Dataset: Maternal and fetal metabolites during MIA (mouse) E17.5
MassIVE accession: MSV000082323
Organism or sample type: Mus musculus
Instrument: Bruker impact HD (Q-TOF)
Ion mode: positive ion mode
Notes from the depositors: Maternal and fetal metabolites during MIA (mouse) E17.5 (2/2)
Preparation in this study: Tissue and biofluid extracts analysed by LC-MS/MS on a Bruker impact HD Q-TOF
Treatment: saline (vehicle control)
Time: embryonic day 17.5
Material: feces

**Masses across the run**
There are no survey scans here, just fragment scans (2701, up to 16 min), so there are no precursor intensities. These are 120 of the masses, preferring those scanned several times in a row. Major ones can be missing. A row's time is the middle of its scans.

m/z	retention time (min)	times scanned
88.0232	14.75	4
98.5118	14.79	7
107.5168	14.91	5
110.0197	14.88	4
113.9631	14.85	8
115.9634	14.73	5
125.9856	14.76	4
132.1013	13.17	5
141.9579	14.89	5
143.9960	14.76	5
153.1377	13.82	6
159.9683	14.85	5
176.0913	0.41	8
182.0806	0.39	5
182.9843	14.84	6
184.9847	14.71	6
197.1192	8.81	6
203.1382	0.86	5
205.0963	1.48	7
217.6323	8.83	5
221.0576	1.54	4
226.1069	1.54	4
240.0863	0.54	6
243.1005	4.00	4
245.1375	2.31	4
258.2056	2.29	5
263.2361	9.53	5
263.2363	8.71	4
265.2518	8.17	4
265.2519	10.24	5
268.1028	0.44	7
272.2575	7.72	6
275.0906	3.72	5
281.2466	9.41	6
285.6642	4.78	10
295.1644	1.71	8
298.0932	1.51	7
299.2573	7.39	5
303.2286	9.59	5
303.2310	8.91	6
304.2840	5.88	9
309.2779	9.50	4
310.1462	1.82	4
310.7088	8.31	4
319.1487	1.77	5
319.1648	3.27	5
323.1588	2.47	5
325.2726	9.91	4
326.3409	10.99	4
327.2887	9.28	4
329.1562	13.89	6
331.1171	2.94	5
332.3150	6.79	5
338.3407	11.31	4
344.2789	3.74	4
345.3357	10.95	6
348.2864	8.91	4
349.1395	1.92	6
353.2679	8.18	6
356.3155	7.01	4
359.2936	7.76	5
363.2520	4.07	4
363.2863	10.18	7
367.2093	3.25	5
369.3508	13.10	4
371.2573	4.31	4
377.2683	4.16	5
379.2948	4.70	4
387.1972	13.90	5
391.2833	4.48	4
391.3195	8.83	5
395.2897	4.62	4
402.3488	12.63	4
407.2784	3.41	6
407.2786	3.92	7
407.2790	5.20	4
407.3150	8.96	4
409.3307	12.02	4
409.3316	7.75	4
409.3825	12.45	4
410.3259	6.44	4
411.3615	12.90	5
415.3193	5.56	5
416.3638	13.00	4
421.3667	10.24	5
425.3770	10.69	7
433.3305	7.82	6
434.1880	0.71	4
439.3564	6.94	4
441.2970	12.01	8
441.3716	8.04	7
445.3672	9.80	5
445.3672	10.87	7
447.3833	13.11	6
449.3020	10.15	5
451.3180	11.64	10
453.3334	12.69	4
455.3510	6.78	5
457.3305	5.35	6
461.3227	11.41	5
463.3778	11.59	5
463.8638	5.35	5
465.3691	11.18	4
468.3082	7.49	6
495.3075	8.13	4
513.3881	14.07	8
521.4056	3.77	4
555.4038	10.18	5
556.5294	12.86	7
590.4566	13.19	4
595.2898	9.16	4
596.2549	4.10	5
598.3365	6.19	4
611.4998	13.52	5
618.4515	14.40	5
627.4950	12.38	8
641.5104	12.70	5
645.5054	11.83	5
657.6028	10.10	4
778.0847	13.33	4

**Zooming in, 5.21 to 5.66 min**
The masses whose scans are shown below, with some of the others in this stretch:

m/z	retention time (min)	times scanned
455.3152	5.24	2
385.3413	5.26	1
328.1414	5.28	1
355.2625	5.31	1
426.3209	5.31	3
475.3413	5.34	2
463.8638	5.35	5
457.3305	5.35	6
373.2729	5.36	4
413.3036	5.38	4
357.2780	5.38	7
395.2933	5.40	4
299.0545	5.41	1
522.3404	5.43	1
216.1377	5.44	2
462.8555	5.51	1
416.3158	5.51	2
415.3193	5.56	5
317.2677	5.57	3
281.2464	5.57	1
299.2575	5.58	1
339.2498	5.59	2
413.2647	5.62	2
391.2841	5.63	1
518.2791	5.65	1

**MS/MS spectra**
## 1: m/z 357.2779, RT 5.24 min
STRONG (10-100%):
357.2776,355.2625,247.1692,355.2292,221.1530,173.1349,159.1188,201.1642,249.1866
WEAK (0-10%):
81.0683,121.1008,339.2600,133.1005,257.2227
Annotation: Ion formula C24H37O2+; adduct and structure open.

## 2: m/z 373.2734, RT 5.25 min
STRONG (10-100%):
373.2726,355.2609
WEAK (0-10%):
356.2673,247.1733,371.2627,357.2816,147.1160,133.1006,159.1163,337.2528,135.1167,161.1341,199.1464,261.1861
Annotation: Ion formula C24H37O3+; adduct and structure open. Possibly formed in the source.
Annotated peaks: 133.1006 = C10H13+; 135.1167 = C10H15+; 147.1160 = C11H15+; 159.1163 = C12H15+; 199.1464 = C15H19+ loss of C9H18O3; 337.2528 = C24H33O+ loss of 2 H2O; 355.2609 = C24H35O2+ loss of H2O; 356.2673 = C24H36O2+•; 373.2726 = C24H37O3+ (precursor)

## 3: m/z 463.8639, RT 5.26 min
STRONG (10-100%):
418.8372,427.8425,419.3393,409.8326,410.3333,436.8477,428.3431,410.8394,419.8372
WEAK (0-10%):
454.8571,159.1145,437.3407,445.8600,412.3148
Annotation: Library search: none. No confident formula. Precursor loses 2 H2O to 427.8425, 3 H2O to 409.8326.

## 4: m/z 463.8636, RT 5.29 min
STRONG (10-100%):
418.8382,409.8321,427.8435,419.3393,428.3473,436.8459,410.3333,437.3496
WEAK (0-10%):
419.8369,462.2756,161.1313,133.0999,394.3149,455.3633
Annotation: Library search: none. No confident formula. Precursor loses 2 H2O to 427.8435, 3 H2O to 409.8321. Fragments with one fitting formula: 161.1313 C12H17+, 133.0999 C10H13+.

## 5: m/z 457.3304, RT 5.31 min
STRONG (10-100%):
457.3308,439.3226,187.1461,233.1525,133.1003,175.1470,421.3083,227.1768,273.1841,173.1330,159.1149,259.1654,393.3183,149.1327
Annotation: Ion formula C29H45O4+; adduct and structure open.
Annotated peaks: 133.1003 = C10H13+; 149.1327 = C11H17+; 175.1470 = C13H19+; 187.1461 = C14H19+; 227.1768 = C17H23+; 233.1525 = C15H21O2+; 273.1841 = C18H25O2+ loss of C11H20O2; 421.3083 = C29H41O2+ loss of 2 H2O; 457.3308 = C29H45O4+ (precursor)

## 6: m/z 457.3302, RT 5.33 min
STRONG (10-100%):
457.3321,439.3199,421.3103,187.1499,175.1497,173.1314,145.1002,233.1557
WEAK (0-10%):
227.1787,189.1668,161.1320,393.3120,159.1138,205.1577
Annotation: Ion formula C29H45O4+; adduct and structure open.
Annotated peaks: 145.1002 = C11H13+; 161.1320 = C12H17+; 173.1314 = C13H17+; 205.1577 = C14H21O+; 227.1787 = C17H23+; 393.3120 = C28H41O+ loss of CH2O2 + H2O; 421.3103 = C29H41O2+ loss of 2 H2O; 439.3199 = C29H43O3+ loss of H2O; 457.3321 = C29H45O4+ (precursor)

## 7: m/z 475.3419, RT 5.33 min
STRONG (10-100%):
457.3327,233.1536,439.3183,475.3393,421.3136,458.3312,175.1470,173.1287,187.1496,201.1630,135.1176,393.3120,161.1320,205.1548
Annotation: Ion formula C29H47O5+; adduct and structure open. This scan alone may not settle the call.

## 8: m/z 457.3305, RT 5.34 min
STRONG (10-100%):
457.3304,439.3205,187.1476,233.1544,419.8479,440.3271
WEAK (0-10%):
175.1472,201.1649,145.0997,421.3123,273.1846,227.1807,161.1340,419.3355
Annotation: Ion formula C29H45O4+; adduct and structure open. This scan alone may not settle the call.

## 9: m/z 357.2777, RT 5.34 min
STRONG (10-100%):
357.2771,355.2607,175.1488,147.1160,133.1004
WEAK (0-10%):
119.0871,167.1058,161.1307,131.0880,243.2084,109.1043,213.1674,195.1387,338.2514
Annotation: Tentative composition C24H37O2+.

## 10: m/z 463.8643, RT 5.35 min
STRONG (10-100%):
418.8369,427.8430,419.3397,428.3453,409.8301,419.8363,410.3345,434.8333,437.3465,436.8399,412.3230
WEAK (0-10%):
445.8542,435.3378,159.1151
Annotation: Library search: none. No confident formula. Precursor loses 2 H2O to 427.8430, 3 H2O to 409.8301.

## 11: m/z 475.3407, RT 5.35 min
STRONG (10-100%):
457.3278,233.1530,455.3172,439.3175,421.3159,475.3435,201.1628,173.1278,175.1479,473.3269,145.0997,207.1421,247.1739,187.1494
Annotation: Ion C29H47O5+, likely [M+H]+ of C29H46O5; structure open.

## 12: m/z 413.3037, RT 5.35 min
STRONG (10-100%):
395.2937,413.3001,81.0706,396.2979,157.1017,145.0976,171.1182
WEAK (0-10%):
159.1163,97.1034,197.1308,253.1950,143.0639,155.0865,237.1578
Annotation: Ion formula C27H41O3+; adduct and structure open.
Annotated peaks: 81.0706 = C6H9+; 159.1163 = C12H15+; 197.1308 = C15H17+; 253.1950 = C19H25+ loss of C8H16O3; 395.2937 = C27H39O2+ loss of H2O; 413.3001 = C27H41O3+ (precursor)

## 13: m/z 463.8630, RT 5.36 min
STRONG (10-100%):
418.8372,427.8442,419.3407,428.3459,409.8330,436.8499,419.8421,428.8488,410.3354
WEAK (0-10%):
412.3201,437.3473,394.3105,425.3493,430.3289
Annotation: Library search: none. No confident formula. Precursor loses HCN to 436.8499.

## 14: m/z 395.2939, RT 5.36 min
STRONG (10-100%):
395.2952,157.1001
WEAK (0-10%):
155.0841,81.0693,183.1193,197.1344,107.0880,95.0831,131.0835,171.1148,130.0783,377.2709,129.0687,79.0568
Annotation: Tentative composition C27H39O2+.

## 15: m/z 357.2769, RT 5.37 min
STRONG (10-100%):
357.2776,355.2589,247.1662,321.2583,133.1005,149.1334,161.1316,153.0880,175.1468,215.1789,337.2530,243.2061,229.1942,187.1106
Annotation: Tentative composition C24H37O2+.

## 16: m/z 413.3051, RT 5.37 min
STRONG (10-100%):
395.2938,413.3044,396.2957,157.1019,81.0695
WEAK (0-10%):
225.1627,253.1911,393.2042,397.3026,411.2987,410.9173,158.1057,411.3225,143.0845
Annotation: Ion C27H41O3+, likely [M+H]+ of C27H40O3; structure open.
Annotated peaks: 81.0695 = C6H9+; 143.0845 = C11H11+; 225.1627 = C17H21+ loss of C10H20O3; 395.2938 = C27H39O2+ loss of H2O; 413.3044 = C27H41O3+ (precursor)

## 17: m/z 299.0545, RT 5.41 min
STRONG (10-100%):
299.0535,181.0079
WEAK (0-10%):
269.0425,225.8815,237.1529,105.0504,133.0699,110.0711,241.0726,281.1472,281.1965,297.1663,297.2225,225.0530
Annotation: Tentative composition C16H11O6+.

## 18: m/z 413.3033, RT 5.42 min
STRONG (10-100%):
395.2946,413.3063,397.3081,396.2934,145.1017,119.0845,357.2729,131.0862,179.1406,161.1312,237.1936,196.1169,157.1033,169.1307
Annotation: Ion formula C27H41O3+; adduct and structure open.

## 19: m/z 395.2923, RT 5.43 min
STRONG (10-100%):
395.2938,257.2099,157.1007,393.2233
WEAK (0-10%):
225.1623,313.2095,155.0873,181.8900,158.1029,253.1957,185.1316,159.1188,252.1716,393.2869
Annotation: Tentative composition C27H39O2+. This scan alone may not settle the call.

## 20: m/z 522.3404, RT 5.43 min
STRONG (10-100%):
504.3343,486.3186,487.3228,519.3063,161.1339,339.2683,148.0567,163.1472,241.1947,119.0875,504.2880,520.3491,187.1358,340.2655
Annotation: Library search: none. No confident formula. Precursor loses 2 H2O to 486.3186. Fragments with one fitting formula: 163.1472 C12H19+.

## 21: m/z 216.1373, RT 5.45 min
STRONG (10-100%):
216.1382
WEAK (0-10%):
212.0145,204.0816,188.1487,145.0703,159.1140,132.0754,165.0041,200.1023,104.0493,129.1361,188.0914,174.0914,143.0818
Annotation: Tentative composition C14H18NO+. This scan alone may not settle the call.

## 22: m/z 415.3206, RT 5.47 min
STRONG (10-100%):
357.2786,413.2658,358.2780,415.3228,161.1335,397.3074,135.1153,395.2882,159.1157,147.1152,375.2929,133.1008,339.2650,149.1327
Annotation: Ion formula C27H43O3+; adduct and structure open. Likely class: Steroids and steroid derivatives.
Annotated peaks: 133.1008 = C10H13+; 135.1153 = C10H15+; 147.1152 = C11H15+; 149.1327 = C11H17+; 159.1157 = C12H15+; 339.2650 = C24H35O+ loss of C3H8O2; 357.2786 = C24H37O2+ loss of C3H6O; 397.3074 = C27H41O2+ loss of H2O; 415.3228 = C27H43O3+ (precursor)

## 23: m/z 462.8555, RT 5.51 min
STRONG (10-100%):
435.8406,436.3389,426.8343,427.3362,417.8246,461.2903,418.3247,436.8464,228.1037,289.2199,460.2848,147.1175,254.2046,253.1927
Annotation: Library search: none. No confident formula. Precursor loses 2 H2O to 426.8343.

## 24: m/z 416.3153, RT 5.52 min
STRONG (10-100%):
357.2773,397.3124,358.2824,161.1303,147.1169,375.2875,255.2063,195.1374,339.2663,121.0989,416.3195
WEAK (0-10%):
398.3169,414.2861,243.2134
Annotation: Ion formula C26H42NO3+; adduct and structure open. This scan alone may not settle the call.
Annotated peaks: 147.1169 = C11H15+; 195.1374 = C12H19O2+; 339.2663 = C24H35O+ loss of C2H7NO2; 357.2773 = C24H37O2+ loss of C2H5NO; 375.2875 = C24H39O3+ loss of C2H3N

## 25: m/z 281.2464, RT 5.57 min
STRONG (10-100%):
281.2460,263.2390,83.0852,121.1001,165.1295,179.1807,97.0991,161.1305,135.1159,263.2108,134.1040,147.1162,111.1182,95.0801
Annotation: Ion formula C18H33O2+; adduct and structure open.

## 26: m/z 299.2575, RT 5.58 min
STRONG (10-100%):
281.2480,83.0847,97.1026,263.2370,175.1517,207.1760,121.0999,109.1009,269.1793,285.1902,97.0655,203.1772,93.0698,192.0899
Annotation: Ion formula C18H35O3+; adduct and structure open.

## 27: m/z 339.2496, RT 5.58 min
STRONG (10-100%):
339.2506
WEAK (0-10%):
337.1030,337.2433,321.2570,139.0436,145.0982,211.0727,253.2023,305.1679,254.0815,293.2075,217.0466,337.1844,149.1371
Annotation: Ion formula C18H36NaO4+; adduct and structure open. Another ion of the same compound would help confirm this.

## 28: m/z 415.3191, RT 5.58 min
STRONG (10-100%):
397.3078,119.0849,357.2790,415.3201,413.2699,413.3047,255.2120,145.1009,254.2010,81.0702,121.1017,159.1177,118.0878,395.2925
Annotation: Ion formula C27H43O3+; adduct and structure open.

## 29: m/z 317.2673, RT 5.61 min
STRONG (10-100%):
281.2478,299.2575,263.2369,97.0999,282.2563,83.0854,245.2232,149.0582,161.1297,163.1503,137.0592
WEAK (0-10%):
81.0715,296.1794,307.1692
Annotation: Ion C18H37O4+, likely [M+H]+ of C18H36O4; structure open.
Annotated peaks: 83.0854 = C6H11+; 97.0999 = C7H13+; 263.2369 = C18H31O+ loss of 3 H2O; 281.2478 = C18H33O2+ loss of 2 H2O; 299.2575 = C18H35O3+ loss of H2O

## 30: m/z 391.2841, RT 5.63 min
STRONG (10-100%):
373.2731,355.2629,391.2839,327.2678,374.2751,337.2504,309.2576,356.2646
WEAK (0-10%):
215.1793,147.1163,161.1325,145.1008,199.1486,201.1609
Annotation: Ion formula C24H39O4+; adduct and structure open. Likely class: Steroids and steroid derivatives.
Annotated peaks: 145.1008 = C11H13+; 147.1163 = C11H15+; 161.1325 = C12H17+; 199.1486 = C15H19+ loss of C9H20O4; 215.1793 = C16H23+ loss of C8H16O4; 309.2576 = C23H33+; 327.2678 = C23H35O+ loss of CH2O2 + H2O; 337.2504 = C24H33O+ loss of 3 H2O; 355.2629 = C24H35O2+ loss of 2 H2O; 373.2731 = C24H37O3+ loss of H2O; 391.2839 = C24H39O4+ (precursor)

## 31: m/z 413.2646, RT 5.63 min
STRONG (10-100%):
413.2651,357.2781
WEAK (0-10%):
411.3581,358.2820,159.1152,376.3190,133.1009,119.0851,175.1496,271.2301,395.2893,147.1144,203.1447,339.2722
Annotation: Tentative composition C24H38NaO4+.

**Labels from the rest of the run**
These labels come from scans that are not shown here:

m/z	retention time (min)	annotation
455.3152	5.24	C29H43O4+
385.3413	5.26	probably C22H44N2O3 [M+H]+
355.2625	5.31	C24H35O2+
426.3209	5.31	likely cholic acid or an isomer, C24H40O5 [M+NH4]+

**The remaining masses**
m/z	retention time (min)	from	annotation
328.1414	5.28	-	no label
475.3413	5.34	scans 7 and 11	probably C29H46O5 [M+H]+
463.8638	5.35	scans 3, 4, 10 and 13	no label
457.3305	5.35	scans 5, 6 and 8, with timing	probably [M+H-H2O]+ of the molecule that gives 475.3413 (C29H46O5)
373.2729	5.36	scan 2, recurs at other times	C24H37O3+ (perhaps background, or a peak's tail)
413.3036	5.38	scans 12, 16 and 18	probably C27H40O3 [M+H]+
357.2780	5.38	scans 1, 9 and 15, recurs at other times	probably C24H37O2+ (perhaps background, or a peak's tail)
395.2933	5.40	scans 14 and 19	tentatively C27H39O2+
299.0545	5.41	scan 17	tentatively C16H11O6+
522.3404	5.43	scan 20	no label
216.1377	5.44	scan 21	tentatively C14H18NO+
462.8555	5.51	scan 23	no label
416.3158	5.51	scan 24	probably C26H42NO3+
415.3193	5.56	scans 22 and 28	C27H43O3+
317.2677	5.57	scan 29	probably C18H36O4 [M+H]+
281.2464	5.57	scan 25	probably C18H33O2+
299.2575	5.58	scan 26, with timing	probably [M+H-H2O]+ of the molecule that gives 317.2677 (C18H36O4)
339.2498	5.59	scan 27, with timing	probably [M+Na]+ of the molecule that gives 317.2677 (C18H36O4)
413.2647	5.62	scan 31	tentatively C24H38NaO4+
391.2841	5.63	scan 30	C24H39O4+
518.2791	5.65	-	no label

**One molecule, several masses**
- At 5.34 min, 2 masses probably come from one molecule, C29H46O5: 475.3413 [M+H]+ and 457.3305 [M+H-H2O]+.
- At 5.57 min, 3 masses probably come from one molecule, C18H36O4: 317.2677 [M+H]+, 339.2498 [M+Na]+ and 299.2575 [M+H-H2O]+.